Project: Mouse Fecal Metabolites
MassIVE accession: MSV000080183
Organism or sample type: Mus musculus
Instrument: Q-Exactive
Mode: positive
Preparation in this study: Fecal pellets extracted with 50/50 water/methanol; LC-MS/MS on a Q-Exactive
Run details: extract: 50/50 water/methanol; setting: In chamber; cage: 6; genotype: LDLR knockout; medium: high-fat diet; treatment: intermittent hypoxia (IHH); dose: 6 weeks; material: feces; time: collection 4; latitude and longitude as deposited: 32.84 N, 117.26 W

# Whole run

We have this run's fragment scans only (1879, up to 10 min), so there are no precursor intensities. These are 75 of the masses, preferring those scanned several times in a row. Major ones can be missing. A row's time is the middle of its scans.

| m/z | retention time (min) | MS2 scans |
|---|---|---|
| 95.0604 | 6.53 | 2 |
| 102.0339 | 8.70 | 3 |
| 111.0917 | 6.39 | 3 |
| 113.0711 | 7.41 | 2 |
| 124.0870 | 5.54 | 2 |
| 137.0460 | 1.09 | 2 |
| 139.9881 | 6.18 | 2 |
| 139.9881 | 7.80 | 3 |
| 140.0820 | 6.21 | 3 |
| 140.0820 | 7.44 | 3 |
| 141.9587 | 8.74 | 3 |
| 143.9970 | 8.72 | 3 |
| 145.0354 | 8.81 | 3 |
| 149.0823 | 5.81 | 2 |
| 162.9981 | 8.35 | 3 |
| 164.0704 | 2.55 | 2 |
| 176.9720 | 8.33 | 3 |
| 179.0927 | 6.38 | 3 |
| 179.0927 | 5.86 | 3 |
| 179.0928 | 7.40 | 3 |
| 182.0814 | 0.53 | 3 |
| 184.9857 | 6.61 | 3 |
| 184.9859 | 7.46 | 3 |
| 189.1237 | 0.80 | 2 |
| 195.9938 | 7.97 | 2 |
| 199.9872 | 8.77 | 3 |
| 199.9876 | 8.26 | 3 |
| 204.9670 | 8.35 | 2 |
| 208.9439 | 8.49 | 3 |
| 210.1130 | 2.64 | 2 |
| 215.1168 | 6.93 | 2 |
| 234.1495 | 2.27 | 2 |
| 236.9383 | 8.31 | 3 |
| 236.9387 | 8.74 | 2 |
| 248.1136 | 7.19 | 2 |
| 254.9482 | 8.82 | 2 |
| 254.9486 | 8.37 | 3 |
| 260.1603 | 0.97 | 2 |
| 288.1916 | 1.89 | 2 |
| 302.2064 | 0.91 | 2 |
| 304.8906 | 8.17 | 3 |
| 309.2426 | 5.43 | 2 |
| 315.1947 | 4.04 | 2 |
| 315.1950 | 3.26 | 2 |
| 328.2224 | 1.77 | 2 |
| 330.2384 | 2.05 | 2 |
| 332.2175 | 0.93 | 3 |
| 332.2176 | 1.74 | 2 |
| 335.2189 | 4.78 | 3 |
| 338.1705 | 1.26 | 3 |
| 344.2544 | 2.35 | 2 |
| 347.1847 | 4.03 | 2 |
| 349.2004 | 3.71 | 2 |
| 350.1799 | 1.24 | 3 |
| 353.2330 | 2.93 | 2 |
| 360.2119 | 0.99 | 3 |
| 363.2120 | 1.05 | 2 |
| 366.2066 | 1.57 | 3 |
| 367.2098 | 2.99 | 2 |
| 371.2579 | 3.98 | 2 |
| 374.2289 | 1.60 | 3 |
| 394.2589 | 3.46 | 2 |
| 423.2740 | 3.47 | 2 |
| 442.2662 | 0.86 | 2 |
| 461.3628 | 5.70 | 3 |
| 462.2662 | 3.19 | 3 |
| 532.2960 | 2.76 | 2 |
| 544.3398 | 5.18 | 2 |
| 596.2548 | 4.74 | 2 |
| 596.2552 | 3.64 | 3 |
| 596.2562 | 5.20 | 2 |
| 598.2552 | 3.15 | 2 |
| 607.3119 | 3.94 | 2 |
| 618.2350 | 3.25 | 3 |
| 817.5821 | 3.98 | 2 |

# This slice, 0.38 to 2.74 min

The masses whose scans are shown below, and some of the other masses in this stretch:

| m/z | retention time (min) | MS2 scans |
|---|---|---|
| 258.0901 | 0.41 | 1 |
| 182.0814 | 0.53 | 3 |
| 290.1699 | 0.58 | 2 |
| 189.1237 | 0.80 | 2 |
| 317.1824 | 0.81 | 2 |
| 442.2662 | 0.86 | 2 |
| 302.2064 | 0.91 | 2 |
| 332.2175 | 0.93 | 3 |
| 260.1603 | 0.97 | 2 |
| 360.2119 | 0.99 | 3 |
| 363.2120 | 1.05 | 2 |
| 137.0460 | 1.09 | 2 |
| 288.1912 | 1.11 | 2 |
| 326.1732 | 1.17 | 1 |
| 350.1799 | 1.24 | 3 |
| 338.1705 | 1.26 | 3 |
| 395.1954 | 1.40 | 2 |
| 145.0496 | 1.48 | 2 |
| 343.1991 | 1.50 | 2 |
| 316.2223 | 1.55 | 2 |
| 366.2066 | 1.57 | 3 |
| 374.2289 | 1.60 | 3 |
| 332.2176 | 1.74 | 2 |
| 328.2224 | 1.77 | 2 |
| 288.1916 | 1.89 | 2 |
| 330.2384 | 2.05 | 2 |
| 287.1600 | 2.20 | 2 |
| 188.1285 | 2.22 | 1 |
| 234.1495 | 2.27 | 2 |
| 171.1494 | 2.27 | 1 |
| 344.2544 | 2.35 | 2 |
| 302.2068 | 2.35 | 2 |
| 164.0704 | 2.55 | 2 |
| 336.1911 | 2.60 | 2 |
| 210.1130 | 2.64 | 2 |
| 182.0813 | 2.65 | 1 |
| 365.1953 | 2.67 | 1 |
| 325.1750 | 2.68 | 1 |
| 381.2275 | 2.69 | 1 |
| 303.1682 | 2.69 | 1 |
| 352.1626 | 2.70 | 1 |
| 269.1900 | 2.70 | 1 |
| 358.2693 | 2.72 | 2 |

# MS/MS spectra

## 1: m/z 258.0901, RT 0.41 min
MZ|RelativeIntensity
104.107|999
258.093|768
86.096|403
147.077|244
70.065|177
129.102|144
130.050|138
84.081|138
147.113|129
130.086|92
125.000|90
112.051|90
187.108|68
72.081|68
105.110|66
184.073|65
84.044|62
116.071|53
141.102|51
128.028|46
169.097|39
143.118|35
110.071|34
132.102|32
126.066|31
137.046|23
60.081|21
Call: Small ions: 130.050 C5H8NO3+, 116.071 C5H10NO2+, 104.107 C5H14NO+, 86.096 C5H12N+, 84.081 C5H10N+, 84.044 C4H6NO+, 72.081 C4H10N+, 70.065 C4H8N+. Tentative formulas, best first: C10H16N3O3S+ 0.39. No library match.

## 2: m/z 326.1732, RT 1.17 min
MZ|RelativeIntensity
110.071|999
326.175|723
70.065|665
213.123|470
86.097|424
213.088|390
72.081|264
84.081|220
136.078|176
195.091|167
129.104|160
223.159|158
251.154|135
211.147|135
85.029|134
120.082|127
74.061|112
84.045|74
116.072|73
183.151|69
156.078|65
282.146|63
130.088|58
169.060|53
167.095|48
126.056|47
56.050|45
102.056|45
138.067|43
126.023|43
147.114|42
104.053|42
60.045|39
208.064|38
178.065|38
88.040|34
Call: Small ions: 116.072 C5H10NO2+, 86.097 C5H12N+, 85.029 C4H5O2+, 84.081 C5H10N+, 84.045 C4H6NO+, 74.061 C3H8NO+, 72.081 C4H10N+, 70.065 C4H8N+. No formula scored well. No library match.

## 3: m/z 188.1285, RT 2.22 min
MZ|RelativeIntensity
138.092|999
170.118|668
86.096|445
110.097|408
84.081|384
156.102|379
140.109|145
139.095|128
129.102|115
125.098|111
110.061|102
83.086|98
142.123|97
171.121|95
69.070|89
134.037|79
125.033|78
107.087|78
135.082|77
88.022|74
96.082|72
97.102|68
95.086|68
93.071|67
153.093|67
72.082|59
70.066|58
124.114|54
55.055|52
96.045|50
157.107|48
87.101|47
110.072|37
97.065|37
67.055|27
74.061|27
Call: Likely formula C9H17NO3 ([M+H]+, ion C9H18NO3+). (p = 0.84).
Assigned peaks:
- 55.055 C4H7+
- 69.070 C5H9+
- 70.066 C4H8N+
- 72.082 C4H10N+
- 83.086 C6H11+
- 84.081 C5H10N+
- 86.096 C5H12N+
- 93.071 C7H9+
- 95.086 C7H11+
- 96.045 C5H6NO+
- 96.082 C6H10N+
- 97.102 C7H13+
- 107.087 C8H11+
- 110.097 C7H12N+
- 138.092 C8H12NO+
- 142.123 C8H16NO+
- 156.102 C8H14NO2+
- 170.118 C9H16NO2+

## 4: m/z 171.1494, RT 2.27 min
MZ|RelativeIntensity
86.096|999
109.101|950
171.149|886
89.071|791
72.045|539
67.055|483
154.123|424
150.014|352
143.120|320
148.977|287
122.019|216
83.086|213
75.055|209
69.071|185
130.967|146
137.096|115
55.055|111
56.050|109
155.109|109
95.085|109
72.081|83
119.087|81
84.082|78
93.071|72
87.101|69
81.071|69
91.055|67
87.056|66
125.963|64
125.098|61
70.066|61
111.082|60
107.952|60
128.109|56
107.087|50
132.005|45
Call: Likely formula C9H18N2O ([M+H]+, ion C9H19N2O+). (p = 0.91).
Assigned peaks:
- 55.055 C4H7+
- 56.050 C3H6N+
- 67.055 C5H7+
- 69.071 C5H9+
- 70.066 C4H8N+
- 72.045 C3H6NO+
- 72.081 C4H10N+
- 75.055 C2H7N2O+
- 81.071 C6H9+
- 83.086 C6H11+
- 84.082 C5H10N+
- 86.096 C5H12N+
- 87.056 C3H7N2O+
- 89.071 C3H9N2O+
- 91.055 C7H7+
- 93.071 C7H9+
- 95.085 C7H11+
- 107.087 C8H11+
- 109.101 C8H13+
- 111.082 C7H11O+
- 154.123 C9H16NO+
- 171.149 precursor

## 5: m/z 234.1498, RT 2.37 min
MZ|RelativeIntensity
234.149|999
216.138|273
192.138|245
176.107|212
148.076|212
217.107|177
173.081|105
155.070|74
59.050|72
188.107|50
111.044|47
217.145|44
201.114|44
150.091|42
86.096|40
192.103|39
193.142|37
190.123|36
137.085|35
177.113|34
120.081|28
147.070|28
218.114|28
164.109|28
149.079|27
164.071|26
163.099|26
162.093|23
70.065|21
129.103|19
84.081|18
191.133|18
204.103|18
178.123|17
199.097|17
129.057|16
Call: Ion formula C14H20NO2+; adduct and structure open. (p = 1.00).
Assigned peaks:
- 59.050 C3H7O+
- 70.065 C4H8N+
- 84.081 C5H10N+
- 86.096 C5H12N+
- 111.044 C6H7O2+
- 120.081 C8H10N+
- 148.076 C9H10NO+
- 150.091 C9H12NO+
- 164.071 C9H10NO2+
- 176.107 C11H14NO+
- 178.123 C11H16NO+
- 188.107 C12H14NO+
- 190.123 C12H16NO+
- 192.103 C11H14NO2+
- 192.138 C12H18NO+
- 201.114 C13H15NO+•
- 204.103 C12H14NO2+
- 216.138 C14H18NO+
- 217.145 C14H19NO+•
- 234.149 precursor

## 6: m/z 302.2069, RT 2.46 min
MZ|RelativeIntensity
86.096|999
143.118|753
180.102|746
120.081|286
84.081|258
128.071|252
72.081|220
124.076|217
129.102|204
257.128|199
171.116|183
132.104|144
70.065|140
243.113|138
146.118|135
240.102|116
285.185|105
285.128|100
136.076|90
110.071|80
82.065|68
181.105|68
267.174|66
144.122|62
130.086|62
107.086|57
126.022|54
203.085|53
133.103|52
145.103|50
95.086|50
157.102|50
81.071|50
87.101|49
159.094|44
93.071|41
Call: Likely formula C14H27N3O4 ([M+H]+, ion C14H28N3O4+). (p = 0.97).
Assigned peaks:
- 70.065 C4H8N+
- 72.081 C4H10N+
- 81.071 C6H9+
- 82.065 C5H8N+
- 84.081 C5H10N+
- 86.096 C5H12N+
- 93.071 C7H9+
- 95.086 C7H11+
- 107.086 C8H11+
- 110.071 C5H8N3+
- 120.081 C8H10N+
- 124.076 C7H10NO+
- 128.071 C6H10NO2+
- 129.102 C6H13N2O+
- 130.086 C6H12NO2+
- 136.076 C8H10NO+
- 143.118 C7H15N2O+
- 146.118 C7H16NO2+
- 157.102 C12H13+
- 171.116 C13H15+

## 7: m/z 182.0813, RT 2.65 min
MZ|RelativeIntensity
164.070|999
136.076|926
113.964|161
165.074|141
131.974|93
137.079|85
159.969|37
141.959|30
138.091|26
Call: Ion formula C9H12NO3+; adduct and structure open. (p = 0.99).
Assigned peaks:
- 136.076 C8H10NO+
- 164.070 C9H10NO2+

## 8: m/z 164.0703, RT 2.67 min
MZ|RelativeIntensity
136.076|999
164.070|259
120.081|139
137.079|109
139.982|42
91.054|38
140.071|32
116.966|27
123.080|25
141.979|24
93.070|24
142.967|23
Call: [M+H-H2O]+ of C9H11NO3; a weak lead is Tyrosine, NC(Cc1ccc(O)cc1)C(=O)O or something close to it. (p = 0.58).
Possible structures for C9H11NO3 [M+H-H2O]+ (probability):
- Tyrosine, NC(Cc1ccc(O)cc1)C(=O)O, p=7%
- 3-Hydroxyphenylalanine, NC(Cc1cccc(O)c1)C(=O)O, p=3%
- none of these, p=90%
Assigned peaks:
- 120.081 C8H10N+
- 136.076 C8H10NO+
- 164.070 precursor

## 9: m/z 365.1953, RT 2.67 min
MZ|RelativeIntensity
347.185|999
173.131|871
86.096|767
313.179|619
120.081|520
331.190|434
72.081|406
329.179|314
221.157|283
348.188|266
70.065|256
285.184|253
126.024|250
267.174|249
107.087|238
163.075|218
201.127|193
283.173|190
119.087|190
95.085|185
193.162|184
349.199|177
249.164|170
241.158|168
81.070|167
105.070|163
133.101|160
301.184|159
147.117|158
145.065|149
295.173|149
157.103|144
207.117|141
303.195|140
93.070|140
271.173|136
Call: Mass differences fit H2O to 347.185. Small ions: 147.117 C11H15+, 133.101 C10H13+, 120.081 C8H10N+, 107.087 C8H11+, 105.070 C8H9+, 95.085 C7H11+, 93.070 C7H9+, 86.096 C5H12N+, 81.070 C6H9+, 72.081 C4H10N+, 70.065 C4H8N+. No formula scored well. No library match.

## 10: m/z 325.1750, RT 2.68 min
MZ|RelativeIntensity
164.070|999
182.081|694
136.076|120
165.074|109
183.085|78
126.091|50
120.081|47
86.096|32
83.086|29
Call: Best ion formula, uncertain: C16H25N2O5+. The call may need more than this one scan. (p = 0.72).
Assigned peaks:
- 120.081 C8H10N+
- 126.091 C7H12NO+
- 136.076 C8H10NO+
- 164.070 C9H10NO2+
- 182.081 C9H12NO3+

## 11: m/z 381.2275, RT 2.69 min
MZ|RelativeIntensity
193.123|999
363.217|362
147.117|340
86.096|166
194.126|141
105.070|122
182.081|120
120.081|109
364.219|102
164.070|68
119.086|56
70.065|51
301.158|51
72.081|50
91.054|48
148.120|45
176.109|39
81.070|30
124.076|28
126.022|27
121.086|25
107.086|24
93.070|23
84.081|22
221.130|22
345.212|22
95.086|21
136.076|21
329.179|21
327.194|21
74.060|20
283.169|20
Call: Mass differences fit H2O to 363.217. Small ions: 147.117 C11H15+, 120.081 C8H10N+, 119.086 C9H11+, 105.070 C8H9+, 86.096 C5H12N+, 72.081 C4H10N+, 70.065 C4H8N+. Tentative formulas, best first: C22H29N4O2+ 0.48. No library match.

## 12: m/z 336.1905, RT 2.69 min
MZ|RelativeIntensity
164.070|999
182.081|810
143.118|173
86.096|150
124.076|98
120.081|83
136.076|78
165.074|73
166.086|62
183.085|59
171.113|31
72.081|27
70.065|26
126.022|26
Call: [M+H]+ of C17H25N3O4; a weak lead is Gly-Leu-Phe, CC(C)CC(NC(=O)CN)C(=O)NC(Cc1ccccc1)C(=O)O or something close to it. (p = 0.51).
Possible structures for C17H25N3O4 [M+H]+ (probability):
- Gly-Leu-Phe, CC(C)CC(NC(=O)CN)C(=O)NC(Cc1ccccc1)C(=O)O, p=14%
- Leu-Gly-Phe, CC(C)CC(N)C(=O)NCC(=O)NC(Cc1ccccc1)C(=O)O, p=4%
- Gly-Ile-Phe, CCC(C)C(NC(=O)CN)C(=O)NC(Cc1ccccc1)C(=O)O, p=4%
- none of these, p=78%
Assigned peaks:
- 86.096 C5H12N+
- 120.081 C8H10N+
- 124.076 C7H10NO+
- 136.076 C8H10NO+
- 143.118 C7H15N2O+
- 164.070 C9H10NO2+
- 166.086 C9H12NO2+
- 182.081 C9H12NO3+

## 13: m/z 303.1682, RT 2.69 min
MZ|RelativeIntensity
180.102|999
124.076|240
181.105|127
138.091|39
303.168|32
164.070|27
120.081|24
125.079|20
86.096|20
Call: Best ion formula, uncertain: C17H23N2O3+. (p = 0.53).
Assigned peaks:
- 124.076 C7H10NO+
- 180.102 C10H14NO2+
- 303.168 precursor

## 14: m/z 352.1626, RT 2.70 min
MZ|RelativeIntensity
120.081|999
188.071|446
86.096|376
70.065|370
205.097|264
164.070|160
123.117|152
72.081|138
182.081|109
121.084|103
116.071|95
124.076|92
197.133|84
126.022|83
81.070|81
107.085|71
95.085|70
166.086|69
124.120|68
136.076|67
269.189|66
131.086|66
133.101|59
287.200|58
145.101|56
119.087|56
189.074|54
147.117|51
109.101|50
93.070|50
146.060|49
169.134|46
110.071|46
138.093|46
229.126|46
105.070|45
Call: [M+H]+ of C20H21N3O3; probably H-phe-trp-oh, NC(Cc1ccccc1)C(=O)NC(Cc1c[nH]c2ccccc12)C(=O)O or a near isomer. (p = 0.79).
Assigned peaks:
- 70.065 C4H8N+
- 72.081 C4H10N+
- 81.070 C6H9+
- 86.096 C5H12N+
- 93.070 C7H9+
- 95.085 C7H11+
- 105.070 C8H9+
- 107.085 C8H11+
- 109.101 C8H13+
- 110.071 C5H8N3+
- 116.071 C5H10NO2+
- 120.081 C8H10N+
- 123.117 C9H15+
- 124.076 C7H10NO+
- 131.086 C10H11+
- 133.101 C10H13+
- 136.076 C8H10NO+
- 145.101 C11H13+
- 146.060 C9H8NO+
- 147.117 C11H15+
- 164.070 C9H10NO2+
- 166.086 C9H12NO2+
- 182.081 C9H12NO3+
- 188.071 C11H10NO2+
- 197.133 C15H17+
- 205.097 C11H13N2O2+

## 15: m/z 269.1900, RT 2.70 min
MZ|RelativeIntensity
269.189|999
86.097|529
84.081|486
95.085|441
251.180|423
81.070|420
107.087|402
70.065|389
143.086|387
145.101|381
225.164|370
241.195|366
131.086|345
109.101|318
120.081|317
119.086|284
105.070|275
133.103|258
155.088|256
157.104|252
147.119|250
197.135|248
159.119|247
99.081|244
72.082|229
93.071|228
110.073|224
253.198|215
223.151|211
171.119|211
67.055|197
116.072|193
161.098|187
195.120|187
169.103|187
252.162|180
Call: Mass differences fit H2O to 251.180, CO to 241.195. Small ions: 145.101 C11H13+, 143.086 C11H11+, 131.086 C10H11+, 119.086 C9H11+, 109.101 C8H13+, 107.087 C8H11+, 105.070 C8H9+, 99.081 C6H11O+, 95.085 C7H11+, 93.071 C7H9+, 81.070 C6H9+, 67.055 C5H7+. No formula scored well. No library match.

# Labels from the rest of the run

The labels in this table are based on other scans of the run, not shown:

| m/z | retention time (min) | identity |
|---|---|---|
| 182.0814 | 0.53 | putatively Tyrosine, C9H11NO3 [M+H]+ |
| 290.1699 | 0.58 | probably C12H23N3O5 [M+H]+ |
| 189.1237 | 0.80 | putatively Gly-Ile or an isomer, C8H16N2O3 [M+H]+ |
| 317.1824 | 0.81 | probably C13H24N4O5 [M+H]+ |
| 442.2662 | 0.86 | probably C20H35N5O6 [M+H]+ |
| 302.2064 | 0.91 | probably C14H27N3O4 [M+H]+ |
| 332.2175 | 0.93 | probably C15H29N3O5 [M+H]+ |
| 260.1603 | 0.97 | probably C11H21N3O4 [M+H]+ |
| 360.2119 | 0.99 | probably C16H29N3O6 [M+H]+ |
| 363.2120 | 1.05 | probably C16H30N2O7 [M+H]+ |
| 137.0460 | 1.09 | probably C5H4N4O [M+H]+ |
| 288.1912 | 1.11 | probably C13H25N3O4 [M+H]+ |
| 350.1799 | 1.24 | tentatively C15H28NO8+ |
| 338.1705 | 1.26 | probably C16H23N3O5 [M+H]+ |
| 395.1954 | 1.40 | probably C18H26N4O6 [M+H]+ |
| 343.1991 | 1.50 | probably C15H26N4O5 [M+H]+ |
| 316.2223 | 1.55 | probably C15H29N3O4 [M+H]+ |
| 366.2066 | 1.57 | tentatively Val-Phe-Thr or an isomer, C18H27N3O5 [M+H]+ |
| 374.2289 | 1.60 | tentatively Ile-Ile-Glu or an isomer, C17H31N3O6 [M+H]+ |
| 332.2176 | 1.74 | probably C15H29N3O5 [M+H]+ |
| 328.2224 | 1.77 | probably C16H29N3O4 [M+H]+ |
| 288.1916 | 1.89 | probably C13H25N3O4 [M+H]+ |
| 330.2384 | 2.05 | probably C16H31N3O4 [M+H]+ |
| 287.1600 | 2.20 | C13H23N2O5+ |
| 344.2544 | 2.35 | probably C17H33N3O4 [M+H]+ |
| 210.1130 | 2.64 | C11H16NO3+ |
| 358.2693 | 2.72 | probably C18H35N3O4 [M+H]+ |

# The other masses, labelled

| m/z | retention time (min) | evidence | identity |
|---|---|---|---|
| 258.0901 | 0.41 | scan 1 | unassigned |
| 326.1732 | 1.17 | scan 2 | unassigned |
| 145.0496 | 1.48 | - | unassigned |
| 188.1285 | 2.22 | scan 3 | probably C9H17NO3 [M+H]+ |
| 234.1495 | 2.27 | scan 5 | C14H20NO2+ |
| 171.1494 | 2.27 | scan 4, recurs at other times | probably C9H18N2O [M+H]+ (perhaps background, or a peak's tail) |
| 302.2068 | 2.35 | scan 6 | probably C14H27N3O4 [M+H]+ |
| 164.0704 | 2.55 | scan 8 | tentatively Tyrosine or an isomer, C9H11NO3 [M+H-H2O]+ |
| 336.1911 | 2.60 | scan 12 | tentatively Gly-Leu-Phe or an isomer, C17H25N3O4 [M+H]+ |
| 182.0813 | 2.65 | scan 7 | C9H12NO3+ |
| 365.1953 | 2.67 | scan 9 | unassigned |
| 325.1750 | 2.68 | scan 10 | tentatively C16H25N2O5+ |
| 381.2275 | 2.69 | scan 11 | unassigned |
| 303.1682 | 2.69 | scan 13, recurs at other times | tentatively C17H23N2O3+ (perhaps background, or a peak's tail) |
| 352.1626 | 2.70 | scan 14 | likely H-phe-trp-oh or an isomer, C20H21N3O3 [M+H]+ |
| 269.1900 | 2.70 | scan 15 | unassigned |